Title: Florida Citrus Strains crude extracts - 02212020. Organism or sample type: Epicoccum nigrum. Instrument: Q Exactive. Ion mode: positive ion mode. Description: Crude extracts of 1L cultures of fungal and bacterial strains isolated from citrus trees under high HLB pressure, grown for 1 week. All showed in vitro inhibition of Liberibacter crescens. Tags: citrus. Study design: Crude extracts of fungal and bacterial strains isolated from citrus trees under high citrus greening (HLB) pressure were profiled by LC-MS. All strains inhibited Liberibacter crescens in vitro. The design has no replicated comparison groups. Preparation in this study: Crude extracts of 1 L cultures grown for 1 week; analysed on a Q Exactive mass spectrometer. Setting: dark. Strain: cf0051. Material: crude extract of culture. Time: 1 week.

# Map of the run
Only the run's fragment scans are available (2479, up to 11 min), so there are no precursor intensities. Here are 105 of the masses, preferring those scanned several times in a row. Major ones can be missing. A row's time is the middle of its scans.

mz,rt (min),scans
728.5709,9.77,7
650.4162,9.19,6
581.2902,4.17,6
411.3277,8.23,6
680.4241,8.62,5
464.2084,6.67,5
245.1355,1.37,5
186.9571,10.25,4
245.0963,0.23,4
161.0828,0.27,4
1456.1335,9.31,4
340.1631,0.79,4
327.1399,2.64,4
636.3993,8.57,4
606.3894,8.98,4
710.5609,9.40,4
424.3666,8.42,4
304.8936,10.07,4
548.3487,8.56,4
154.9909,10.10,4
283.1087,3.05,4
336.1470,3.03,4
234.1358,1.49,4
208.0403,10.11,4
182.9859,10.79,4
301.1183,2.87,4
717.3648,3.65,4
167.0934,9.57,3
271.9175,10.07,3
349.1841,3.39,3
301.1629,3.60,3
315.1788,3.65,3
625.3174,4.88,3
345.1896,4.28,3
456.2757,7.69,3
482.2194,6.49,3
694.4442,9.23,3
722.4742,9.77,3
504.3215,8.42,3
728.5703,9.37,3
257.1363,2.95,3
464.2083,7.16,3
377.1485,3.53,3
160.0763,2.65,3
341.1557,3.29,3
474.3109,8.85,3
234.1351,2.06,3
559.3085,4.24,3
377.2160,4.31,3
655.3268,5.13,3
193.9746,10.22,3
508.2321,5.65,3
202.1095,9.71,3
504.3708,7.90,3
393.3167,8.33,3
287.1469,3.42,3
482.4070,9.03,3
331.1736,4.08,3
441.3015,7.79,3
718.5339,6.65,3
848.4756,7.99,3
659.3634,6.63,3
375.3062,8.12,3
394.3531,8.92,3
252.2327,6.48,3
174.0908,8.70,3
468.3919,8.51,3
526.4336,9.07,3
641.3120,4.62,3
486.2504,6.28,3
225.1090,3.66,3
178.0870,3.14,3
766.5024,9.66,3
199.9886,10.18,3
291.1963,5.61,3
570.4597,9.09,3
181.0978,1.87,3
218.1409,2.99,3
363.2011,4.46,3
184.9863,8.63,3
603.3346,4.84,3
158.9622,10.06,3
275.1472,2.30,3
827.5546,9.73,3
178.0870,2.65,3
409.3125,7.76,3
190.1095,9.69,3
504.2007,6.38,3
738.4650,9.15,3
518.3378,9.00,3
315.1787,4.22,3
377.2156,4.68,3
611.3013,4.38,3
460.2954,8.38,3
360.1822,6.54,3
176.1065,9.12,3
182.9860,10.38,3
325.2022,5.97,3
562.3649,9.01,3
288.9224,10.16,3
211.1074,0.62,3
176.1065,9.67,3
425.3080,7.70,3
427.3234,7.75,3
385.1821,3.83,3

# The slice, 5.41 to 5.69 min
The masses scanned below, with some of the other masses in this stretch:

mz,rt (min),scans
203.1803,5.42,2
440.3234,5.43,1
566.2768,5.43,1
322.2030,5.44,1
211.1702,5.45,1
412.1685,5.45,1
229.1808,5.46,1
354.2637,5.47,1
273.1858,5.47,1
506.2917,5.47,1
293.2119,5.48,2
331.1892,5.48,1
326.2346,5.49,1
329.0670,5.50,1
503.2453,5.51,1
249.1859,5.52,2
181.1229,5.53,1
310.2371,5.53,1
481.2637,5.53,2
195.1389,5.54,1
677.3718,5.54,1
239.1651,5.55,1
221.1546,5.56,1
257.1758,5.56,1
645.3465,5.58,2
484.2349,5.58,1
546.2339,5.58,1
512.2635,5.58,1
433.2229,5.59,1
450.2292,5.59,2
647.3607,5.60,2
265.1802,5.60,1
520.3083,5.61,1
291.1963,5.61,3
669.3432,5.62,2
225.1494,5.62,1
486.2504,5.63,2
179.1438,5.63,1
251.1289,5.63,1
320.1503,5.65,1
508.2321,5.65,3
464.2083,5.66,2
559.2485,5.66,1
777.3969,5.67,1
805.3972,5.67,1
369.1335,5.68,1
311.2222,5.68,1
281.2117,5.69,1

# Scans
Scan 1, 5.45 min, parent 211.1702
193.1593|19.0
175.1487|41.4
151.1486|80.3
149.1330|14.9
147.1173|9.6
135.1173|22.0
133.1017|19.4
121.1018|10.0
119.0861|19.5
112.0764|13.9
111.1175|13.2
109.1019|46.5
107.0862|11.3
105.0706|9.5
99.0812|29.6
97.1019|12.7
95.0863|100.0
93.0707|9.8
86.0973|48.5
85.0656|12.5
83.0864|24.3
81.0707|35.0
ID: Mass differences fit H2O to 193.1593, 2 H2O to 175.1487, C2H4O2 to 151.1486. Small ions: 151.1486 C11H19+, 149.1330 C11H17+, 135.1173 C10H15+, 121.1018 C9H13+, 111.1175 C8H15+, 109.1019 C8H13+, 107.0862 C8H11+, 99.0812 C6H11O+, 97.1019 C7H13+, 95.0863 C7H11+, 93.0707 C7H9+, 85.0656 C5H9O+, 83.0864 C6H11+, 81.0707 C6H9+. No formula scored well. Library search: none.

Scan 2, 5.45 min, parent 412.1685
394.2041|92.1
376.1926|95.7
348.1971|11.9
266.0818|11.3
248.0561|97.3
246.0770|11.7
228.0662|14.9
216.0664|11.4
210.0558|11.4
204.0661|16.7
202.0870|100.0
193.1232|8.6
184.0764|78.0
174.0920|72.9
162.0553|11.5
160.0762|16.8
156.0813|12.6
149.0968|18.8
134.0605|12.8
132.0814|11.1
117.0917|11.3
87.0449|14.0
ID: Mass differences fit HCl to 376.1926. Small ions: 156.0813 C11H10N+, 149.0968 C10H13O+, 132.0814 C9H10N+, 117.0917 C6H13O2+, 87.0449 C4H7O2+. No formula scored well. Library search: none.

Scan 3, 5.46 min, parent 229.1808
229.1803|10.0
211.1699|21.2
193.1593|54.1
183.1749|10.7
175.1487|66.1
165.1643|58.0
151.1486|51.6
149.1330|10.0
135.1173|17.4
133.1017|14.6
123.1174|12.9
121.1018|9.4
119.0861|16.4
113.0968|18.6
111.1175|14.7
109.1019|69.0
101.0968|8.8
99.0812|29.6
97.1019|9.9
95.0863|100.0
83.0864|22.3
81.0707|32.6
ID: The ion is C13H25O3+.
Annotated peaks: m/z 81.0707 C6H9+; m/z 83.0864 C6H11+; m/z 95.0863 C7H11+; m/z 97.1019 C7H13+; m/z 99.0812 C6H11O+; m/z 101.0968 C6H13O+; m/z 109.1019 C8H13+; m/z 111.1175 C8H15+; m/z 113.0968 C7H13O+; m/z 119.0861 C9H11+; m/z 121.1018 C9H13+; m/z 123.1174 C9H15+; m/z 133.1017 C10H13+; m/z 135.1173 C10H15+; m/z 149.1330 C11H17+; m/z 151.1486 C11H19+; m/z 165.1643 C12H21+; m/z 175.1487 C13H19+; m/z 183.1749 C12H23O+; m/z 193.1593 C13H21O+; m/z 211.1699 C13H23O2+; m/z 229.1803 C13H25O3+ (precursor)

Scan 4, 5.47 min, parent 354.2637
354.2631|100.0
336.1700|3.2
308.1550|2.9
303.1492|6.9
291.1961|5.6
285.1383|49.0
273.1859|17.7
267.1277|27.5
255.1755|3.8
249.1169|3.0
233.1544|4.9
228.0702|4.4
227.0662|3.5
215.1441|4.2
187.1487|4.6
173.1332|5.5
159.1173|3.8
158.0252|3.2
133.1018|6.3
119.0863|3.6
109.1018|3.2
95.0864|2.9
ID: Small ions: 133.1018 C10H13+, 119.0863 C9H11+, 109.1018 C8H13+, 95.0864 C7H11+. No formula scored well. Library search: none.

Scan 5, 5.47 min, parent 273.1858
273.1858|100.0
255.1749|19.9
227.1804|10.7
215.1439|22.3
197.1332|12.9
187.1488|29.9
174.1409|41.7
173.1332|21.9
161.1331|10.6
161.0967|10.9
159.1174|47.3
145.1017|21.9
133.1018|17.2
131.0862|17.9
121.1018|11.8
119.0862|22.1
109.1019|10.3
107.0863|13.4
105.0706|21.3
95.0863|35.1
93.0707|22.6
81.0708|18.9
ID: The ion is C18H25O2+.
Annotated peaks: m/z 81.0708 C6H9+; m/z 93.0707 C7H9+; m/z 95.0863 C7H11+; m/z 105.0706 C8H9+; m/z 107.0863 C8H11+; m/z 109.1019 C8H13+; m/z 119.0862 C9H11+; m/z 121.1018 C9H13+; m/z 131.0862 C10H11+; m/z 133.1018 C10H13+; m/z 145.1017 C11H13+; m/z 159.1174 C12H15+; m/z 161.0967 C11H13O+; m/z 161.1331 C12H17+; m/z 173.1332 C13H17+; m/z 174.1409 C13H18+•; m/z 187.1488 C14H19+; m/z 197.1332 C15H17+; m/z 215.1439 C15H19O+; m/z 227.1804 C17H23+; m/z 255.1749 C18H23O+; m/z 273.1858 C18H25O2+ (precursor)

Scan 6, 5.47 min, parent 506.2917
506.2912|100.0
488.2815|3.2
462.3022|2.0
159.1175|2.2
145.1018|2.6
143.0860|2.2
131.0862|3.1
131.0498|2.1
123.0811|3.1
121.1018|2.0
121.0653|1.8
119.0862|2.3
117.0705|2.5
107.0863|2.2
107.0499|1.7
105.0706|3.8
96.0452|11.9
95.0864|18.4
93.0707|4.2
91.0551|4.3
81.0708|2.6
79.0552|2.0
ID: Formula only (level 4): ion C31H40NO5+; adduct uncertain.
Annotated peaks: m/z 79.0552 C6H7+; m/z 81.0708 C6H9+; m/z 91.0551 C7H7+; m/z 93.0707 C7H9+; m/z 95.0864 C7H11+; m/z 96.0452 C5H6NO+; m/z 105.0706 C8H9+; m/z 107.0499 C7H7O+; m/z 107.0863 C8H11+; m/z 117.0705 C9H9+; m/z 119.0862 C9H11+; m/z 121.0653 C8H9O+; m/z 121.1018 C9H13+; m/z 123.0811 C8H11O+; m/z 131.0498 C9H7O+; m/z 131.0862 C10H11+; m/z 143.0860 C11H11+; m/z 145.1018 C11H13+; m/z 159.1175 C12H15+; m/z 462.3022 C30H40NO3+; m/z 488.2815 C31H38NO4+; m/z 506.2912 C31H40NO5+ (precursor)

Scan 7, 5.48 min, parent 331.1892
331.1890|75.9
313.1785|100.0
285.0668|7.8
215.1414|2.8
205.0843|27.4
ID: Ion formula probably C18H28NaO4+.
Annotated peaks: m/z 205.0843 C10H14NaO3+; m/z 313.1785 C18H26NaO3+; m/z 331.1890 C18H28NaO4+ (precursor)

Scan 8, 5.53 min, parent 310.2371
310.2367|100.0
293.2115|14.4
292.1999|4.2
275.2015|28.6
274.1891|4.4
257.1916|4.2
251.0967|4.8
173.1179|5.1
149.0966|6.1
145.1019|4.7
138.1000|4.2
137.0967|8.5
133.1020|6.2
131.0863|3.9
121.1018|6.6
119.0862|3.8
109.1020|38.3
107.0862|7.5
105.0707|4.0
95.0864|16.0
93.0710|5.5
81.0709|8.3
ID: Mass differences fit NH3 to 293.2115, H2O + NH3 to 275.2015. Small ions: 173.1179 C9H17O3+, 149.0966 C10H13O+, 137.0967 C9H13O+, 133.1020 C10H13+, 121.1018 C9H13+, 119.0862 C9H11+, 109.1020 C8H13+, 107.0862 C8H11+, 105.0707 C8H9+, 95.0864 C7H11+, 93.0710 C7H9+, 81.0709 C6H9+. No formula scored well. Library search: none.

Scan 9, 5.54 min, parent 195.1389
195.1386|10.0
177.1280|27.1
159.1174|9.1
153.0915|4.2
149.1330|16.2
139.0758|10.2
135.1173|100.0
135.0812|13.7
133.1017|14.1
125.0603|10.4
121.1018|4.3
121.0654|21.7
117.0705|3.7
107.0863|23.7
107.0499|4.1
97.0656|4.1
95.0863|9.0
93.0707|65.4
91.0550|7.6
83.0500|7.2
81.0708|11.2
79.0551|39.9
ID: The ion is C12H19O2+.
Annotated peaks: m/z 79.0551 C6H7+; m/z 81.0708 C6H9+; m/z 83.0500 C5H7O+; m/z 91.0550 C7H7+; m/z 93.0707 C7H9+; m/z 95.0863 C7H11+; m/z 97.0656 C6H9O+; m/z 107.0499 C7H7O+; m/z 107.0863 C8H11+; m/z 121.0654 C8H9O+; m/z 121.1018 C9H13+; m/z 125.0603 C7H9O2+; m/z 133.1017 C10H13+; m/z 135.0812 C9H11O+; m/z 135.1173 C10H15+; m/z 139.0758 C8H11O2+; m/z 149.1330 C11H17+; m/z 153.0915 C9H13O2+; m/z 159.1174 C12H15+; m/z 177.1280 C12H17O+; m/z 195.1386 C12H19O2+ (precursor)

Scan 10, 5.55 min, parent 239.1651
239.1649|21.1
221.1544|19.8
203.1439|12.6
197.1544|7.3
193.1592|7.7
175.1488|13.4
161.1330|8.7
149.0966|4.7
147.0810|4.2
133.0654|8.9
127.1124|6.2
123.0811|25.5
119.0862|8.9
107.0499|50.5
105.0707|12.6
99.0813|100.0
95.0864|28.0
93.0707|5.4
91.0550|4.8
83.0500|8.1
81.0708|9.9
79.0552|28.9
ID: The ion is C14H23O3+.
Annotated peaks: m/z 79.0552 C6H7+; m/z 81.0708 C6H9+; m/z 83.0500 C5H7O+; m/z 91.0550 C7H7+; m/z 93.0707 C7H9+; m/z 95.0864 C7H11+; m/z 99.0813 C6H11O+; m/z 105.0707 C8H9+; m/z 107.0499 C7H7O+; m/z 119.0862 C9H11+; m/z 123.0811 C8H11O+; m/z 127.1124 C8H15O+; m/z 149.0966 C10H13O+; m/z 161.1330 C12H17+; m/z 175.1488 C13H19+; m/z 193.1592 C13H21O+; m/z 197.1544 C12H21O2+; m/z 203.1439 C14H19O+; m/z 221.1544 C14H21O2+; m/z 239.1649 C14H23O3+ (precursor)

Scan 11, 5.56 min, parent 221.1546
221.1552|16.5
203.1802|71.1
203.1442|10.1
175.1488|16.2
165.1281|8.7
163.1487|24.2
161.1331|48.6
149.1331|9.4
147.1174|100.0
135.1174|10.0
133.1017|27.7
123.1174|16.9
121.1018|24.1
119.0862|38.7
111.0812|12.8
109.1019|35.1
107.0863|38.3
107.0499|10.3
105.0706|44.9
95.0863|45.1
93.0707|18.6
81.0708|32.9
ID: The ion is C14H21O2+.
Annotated peaks: m/z 81.0708 C6H9+; m/z 93.0707 C7H9+; m/z 95.0863 C7H11+; m/z 105.0706 C8H9+; m/z 107.0499 C7H7O+; m/z 107.0863 C8H11+; m/z 109.1019 C8H13+; m/z 111.0812 C7H11O+; m/z 119.0862 C9H11+; m/z 121.1018 C9H13+; m/z 123.1174 C9H15+; m/z 133.1017 C10H13+; m/z 135.1174 C10H15+; m/z 147.1174 C11H15+; m/z 149.1331 C11H17+; m/z 161.1331 C12H17+; m/z 163.1487 C12H19+; m/z 165.1281 C11H17O+; m/z 175.1488 C13H19+; m/z 203.1442 C14H19O+; m/z 221.1552 C14H21O2+ (precursor)

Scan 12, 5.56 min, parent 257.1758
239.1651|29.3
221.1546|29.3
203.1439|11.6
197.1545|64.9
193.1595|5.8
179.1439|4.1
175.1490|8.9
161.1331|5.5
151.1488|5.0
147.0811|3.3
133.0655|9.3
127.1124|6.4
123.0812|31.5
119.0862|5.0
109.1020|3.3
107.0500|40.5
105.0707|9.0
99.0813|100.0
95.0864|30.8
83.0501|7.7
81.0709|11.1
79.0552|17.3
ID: The ion is C14H25O4+.
Annotated peaks: m/z 79.0552 C6H7+; m/z 81.0709 C6H9+; m/z 83.0501 C5H7O+; m/z 95.0864 C7H11+; m/z 99.0813 C6H11O+; m/z 105.0707 C8H9+; m/z 107.0500 C7H7O+; m/z 119.0862 C9H11+; m/z 123.0812 C8H11O+; m/z 127.1124 C8H15O+; m/z 133.0655 C9H9O+; m/z 151.1488 C11H19+; m/z 161.1331 C12H17+; m/z 175.1490 C13H19+; m/z 179.1439 C12H19O+; m/z 193.1595 C13H21O+; m/z 197.1545 C12H21O2+; m/z 203.1439 C14H19O+; m/z 221.1546 C14H21O2+; m/z 239.1651 C14H23O3+

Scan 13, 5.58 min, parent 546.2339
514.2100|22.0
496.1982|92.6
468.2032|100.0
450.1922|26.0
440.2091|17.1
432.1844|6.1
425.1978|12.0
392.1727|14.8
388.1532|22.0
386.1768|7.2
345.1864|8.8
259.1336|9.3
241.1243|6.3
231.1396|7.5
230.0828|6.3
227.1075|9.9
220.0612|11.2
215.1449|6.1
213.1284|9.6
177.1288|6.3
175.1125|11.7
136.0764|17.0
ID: Formula candidates: C28H36NO10+, score 0.61. Assuming C28H36NO10+: fragment formulas: 514.2100 C27H32NO9+, 496.1982 C27H30NO8+, 468.2032 C26H30NO7+, 450.1922 C26H28NO6+, 440.2091 C25H30NO6+, 432.1844 C26H26NO5+, 425.1978 C25H29O6+, 392.1727 C20H26NO7+, 386.1768 C25H24NO3+, 345.1864 C24H25O2+, 259.1336 C16H19O3+, 241.1243 C16H17O2+, 231.1396 C15H19O2+, 230.0828 C13H12NO3+, 227.1075 C15H15O2+, 220.0612 C11H10NO4+, 215.1449 C15H19O+, 213.1284 C15H17O+, 177.1288 C12H17O+, 175.1125 C12H15O+, 136.0764 C8H10NO+. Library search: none.

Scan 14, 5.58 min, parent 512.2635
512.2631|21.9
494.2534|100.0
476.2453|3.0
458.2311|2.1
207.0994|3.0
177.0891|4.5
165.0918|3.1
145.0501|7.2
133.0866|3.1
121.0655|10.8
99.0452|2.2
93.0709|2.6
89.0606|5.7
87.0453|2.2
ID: Likely formula C27H39NO7 ([M+Na]+, ion C27H39NNaO7+). This ion alone may not settle the call.
Annotated peaks: m/z 121.0655 C8H9O+; m/z 145.0501 C6H9O4+; m/z 177.0891 C9H14NaO2+; m/z 494.2534 C27H37NNaO6+; m/z 512.2631 C27H39NNaO7+ (precursor)

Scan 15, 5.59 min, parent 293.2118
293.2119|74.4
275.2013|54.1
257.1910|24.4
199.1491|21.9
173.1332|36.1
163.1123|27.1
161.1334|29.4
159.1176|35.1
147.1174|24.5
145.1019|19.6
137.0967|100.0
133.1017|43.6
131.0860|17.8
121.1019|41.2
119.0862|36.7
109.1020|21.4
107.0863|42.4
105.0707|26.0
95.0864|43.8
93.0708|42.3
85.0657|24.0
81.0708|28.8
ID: The ion is C18H29O3+. Likely class: Fatty Acyls.
Annotated peaks: m/z 81.0708 C6H9+; m/z 85.0657 C5H9O+; m/z 93.0708 C7H9+; m/z 95.0864 C7H11+; m/z 105.0707 C8H9+; m/z 107.0863 C8H11+; m/z 109.1020 C8H13+; m/z 119.0862 C9H11+; m/z 121.1019 C9H13+; m/z 131.0860 C10H11+; m/z 133.1017 C10H13+; m/z 137.0967 C9H13O+; m/z 145.1019 C11H13+; m/z 147.1174 C11H15+; m/z 159.1176 C12H15+; m/z 161.1334 C12H17+; m/z 163.1123 C11H15O+; m/z 173.1332 C13H17+; m/z 199.1491 C15H19+; m/z 257.1910 C18H25O+; m/z 275.2013 C18H27O2+; m/z 293.2119 C18H29O3+ (precursor)

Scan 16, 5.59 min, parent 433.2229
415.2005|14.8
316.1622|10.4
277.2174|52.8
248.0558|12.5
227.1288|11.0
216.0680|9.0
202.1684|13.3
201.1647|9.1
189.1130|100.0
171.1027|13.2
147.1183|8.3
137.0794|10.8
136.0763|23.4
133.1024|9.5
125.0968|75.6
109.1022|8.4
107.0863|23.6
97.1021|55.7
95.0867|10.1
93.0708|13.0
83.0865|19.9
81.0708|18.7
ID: Small ions: 171.1027 C9H15O3+, 136.0763 C8H10NO+, 133.1024 C10H13+, 125.0968 C8H13O+, 109.1022 C8H13+, 107.0863 C8H11+, 97.1021 C7H13+, 95.0867 C7H11+, 93.0708 C7H9+, 83.0865 C6H11+, 81.0708 C6H9+. Commonly read as 136.0763 (tyrosine immonium), though other structures fit. No formula scored well. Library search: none.

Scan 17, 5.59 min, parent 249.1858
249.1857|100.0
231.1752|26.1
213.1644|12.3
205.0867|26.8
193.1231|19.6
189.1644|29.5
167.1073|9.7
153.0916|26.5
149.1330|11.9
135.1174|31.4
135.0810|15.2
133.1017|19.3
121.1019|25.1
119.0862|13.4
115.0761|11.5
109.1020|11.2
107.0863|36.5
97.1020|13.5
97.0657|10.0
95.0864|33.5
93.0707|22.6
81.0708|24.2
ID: The ion is C16H25O2+.
Annotated peaks: m/z 81.0708 C6H9+; m/z 93.0707 C7H9+; m/z 95.0864 C7H11+; m/z 97.0657 C6H9O+; m/z 97.1020 C7H13+; m/z 107.0863 C8H11+; m/z 109.1020 C8H13+; m/z 115.0761 C6H11O2+; m/z 119.0862 C9H11+; m/z 121.1019 C9H13+; m/z 133.1017 C10H13+; m/z 135.0810 C9H11O+; m/z 135.1174 C10H15+; m/z 149.1330 C11H17+; m/z 153.0916 C9H13O2+; m/z 167.1073 C10H15O2+; m/z 189.1644 C14H21+; m/z 193.1231 C12H17O2+; m/z 213.1644 C16H21+; m/z 231.1752 C16H23O+; m/z 249.1857 C16H25O2+ (precursor)

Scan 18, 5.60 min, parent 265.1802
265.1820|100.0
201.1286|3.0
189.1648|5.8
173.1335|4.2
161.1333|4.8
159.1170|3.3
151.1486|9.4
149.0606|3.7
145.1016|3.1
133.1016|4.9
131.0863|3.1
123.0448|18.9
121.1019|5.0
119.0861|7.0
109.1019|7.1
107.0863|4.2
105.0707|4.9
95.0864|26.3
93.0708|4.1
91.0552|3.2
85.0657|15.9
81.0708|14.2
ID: The ion is C16H25O3+.
Annotated peaks: m/z 81.0708 C6H9+; m/z 85.0657 C5H9O+; m/z 91.0552 C7H7+; m/z 93.0708 C7H9+; m/z 95.0864 C7H11+; m/z 105.0707 C8H9+; m/z 107.0863 C8H11+; m/z 109.1019 C8H13+; m/z 119.0861 C9H11+; m/z 121.1019 C9H13+; m/z 123.0448 C7H7O2+; m/z 131.0863 C10H11+; m/z 133.1016 C10H13+; m/z 145.1016 C11H13+; m/z 149.0606 C9H9O2+; m/z 151.1486 C11H19+; m/z 159.1170 C12H15+; m/z 161.1333 C12H17+; m/z 173.1335 C13H17+; m/z 189.1648 C14H21+; m/z 201.1286 C14H17O+; m/z 265.1820 C16H25O3+ (precursor)

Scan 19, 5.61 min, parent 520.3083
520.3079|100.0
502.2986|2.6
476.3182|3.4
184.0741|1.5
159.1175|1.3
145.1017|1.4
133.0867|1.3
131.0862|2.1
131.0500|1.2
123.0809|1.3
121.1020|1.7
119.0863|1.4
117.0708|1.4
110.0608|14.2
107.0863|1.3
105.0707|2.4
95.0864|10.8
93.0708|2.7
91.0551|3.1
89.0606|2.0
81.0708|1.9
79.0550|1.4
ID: Mass differences fit H2O to 502.2986, CO2 to 476.3182. Formula candidates: C32H42NO5+, score 0.90. Assuming C32H42NO5+: assigned product ions: 502.2986 C32H40NO4+, 476.3182 C31H42NO3+, 159.1175 C12H15+, 145.1017 C11H13+, 131.0862 C10H11+, 131.0500 C9H7O+, 123.0809 C8H11O+, 121.1020 C9H13+, 119.0863 C9H11+, 117.0708 C9H9+, 110.0608 C6H8NO+, 107.0863 C8H11+, 105.0707 C8H9+, 95.0864 C7H11+, 93.0708 C7H9+, 91.0551 C7H7+, 81.0708 C6H9+, 79.0550 C6H7+. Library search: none.

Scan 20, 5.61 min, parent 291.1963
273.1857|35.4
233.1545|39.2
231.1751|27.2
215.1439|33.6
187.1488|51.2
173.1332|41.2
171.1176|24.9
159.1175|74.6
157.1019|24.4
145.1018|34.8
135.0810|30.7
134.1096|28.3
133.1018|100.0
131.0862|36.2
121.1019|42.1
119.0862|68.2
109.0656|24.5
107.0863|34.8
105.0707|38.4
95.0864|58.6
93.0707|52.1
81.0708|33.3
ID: The ion is C18H27O3+.
Annotated peaks: m/z 81.0708 C6H9+; m/z 93.0707 C7H9+; m/z 95.0864 C7H11+; m/z 105.0707 C8H9+; m/z 107.0863 C8H11+; m/z 109.0656 C7H9O+; m/z 119.0862 C9H11+; m/z 121.1019 C9H13+; m/z 131.0862 C10H11+; m/z 133.1018 C10H13+; m/z 134.1096 C10H14+•; m/z 135.0810 C9H11O+; m/z 145.1018 C11H13+; m/z 157.1019 C12H13+; m/z 159.1175 C12H15+; m/z 171.1176 C13H15+; m/z 173.1332 C13H17+; m/z 187.1488 C14H19+; m/z 215.1439 C15H19O+; m/z 231.1751 C16H23O+; m/z 233.1545 C15H21O2+; m/z 273.1857 C18H25O2+

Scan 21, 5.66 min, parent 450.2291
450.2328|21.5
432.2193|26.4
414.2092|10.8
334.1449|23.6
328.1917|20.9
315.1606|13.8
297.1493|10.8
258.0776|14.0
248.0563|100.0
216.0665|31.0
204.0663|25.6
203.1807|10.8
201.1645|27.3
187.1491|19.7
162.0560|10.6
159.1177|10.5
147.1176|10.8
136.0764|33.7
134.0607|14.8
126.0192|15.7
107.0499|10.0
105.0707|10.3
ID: The ion is C27H32NO5+.
Annotated peaks: m/z 105.0707 C8H9+; m/z 107.0499 C7H7O+; m/z 126.0192 C5H4NO3+; m/z 134.0607 C8H8NO+; m/z 136.0764 C8H10NO+; m/z 147.1176 C11H15+; m/z 159.1177 C12H15+; m/z 162.0560 C9H8NO2+; m/z 187.1491 C14H19+; m/z 201.1645 C15H21+; m/z 203.1807 C15H23+; m/z 204.0663 C11H10NO3+; m/z 216.0665 C12H10NO3+; m/z 248.0563 C12H10NO5+; m/z 258.0776 C14H12NO4+; m/z 297.1493 C19H21O3+; m/z 315.1606 C19H23O4+; m/z 328.1917 C20H26NO3+; m/z 334.1449 C21H20NO3+; m/z 414.2092 C27H28NO3+; m/z 432.2193 C27H30NO4+; m/z 450.2328 C27H32NO5+ (precursor)

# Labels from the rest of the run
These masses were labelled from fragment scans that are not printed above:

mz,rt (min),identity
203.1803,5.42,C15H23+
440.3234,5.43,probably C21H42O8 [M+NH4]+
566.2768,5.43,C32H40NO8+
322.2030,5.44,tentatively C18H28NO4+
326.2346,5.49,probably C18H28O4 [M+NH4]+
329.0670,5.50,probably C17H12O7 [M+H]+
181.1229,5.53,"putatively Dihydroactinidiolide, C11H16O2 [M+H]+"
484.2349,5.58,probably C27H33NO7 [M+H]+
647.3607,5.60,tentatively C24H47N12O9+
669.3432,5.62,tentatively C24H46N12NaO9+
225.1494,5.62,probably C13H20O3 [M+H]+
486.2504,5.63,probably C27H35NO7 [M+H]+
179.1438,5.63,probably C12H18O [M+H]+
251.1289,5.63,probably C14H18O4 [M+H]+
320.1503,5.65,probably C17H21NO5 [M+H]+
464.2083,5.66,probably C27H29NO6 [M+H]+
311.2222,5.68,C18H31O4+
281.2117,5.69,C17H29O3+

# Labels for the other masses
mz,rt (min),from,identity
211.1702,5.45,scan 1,unknown
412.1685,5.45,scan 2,unknown
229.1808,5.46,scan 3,C13H25O3+
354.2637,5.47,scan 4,unknown
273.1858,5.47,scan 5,C18H25O2+
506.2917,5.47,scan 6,C31H40NO5+
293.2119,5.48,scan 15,C18H29O3+
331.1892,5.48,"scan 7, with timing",probably [M+Na]+ of the molecule that gives 326.2346 (C18H28O4)
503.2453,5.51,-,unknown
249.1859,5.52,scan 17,C16H25O2+
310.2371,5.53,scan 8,unknown
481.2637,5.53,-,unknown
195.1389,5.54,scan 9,C12H19O2+
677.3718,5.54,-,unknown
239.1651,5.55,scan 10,C14H23O3+
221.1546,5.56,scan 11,C14H21O2+
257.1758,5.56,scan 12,C14H25O4+
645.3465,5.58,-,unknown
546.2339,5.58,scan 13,unknown
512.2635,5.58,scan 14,probably C27H39NO7 [M+Na]+
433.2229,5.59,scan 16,unknown
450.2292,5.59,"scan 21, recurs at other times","C27H32NO5+ (perhaps background, or a peak's tail)"
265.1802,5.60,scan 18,C16H25O3+
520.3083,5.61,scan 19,unknown
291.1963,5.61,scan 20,C18H27O3+
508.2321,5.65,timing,probably [M+Na]+ of the molecule that gives 486.2504 (C27H35NO7)
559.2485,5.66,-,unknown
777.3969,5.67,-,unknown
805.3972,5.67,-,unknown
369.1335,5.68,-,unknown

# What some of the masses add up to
- At 5.49 min, 2 masses probably come from one molecule, C18H28O4: 326.2346 [M+NH4]+ and 331.1892 [M+Na]+.
- At 5.63 min, 2 masses probably come from one molecule, C27H35NO7: 486.2504 [M+H]+ and 508.2321 [M+Na]+.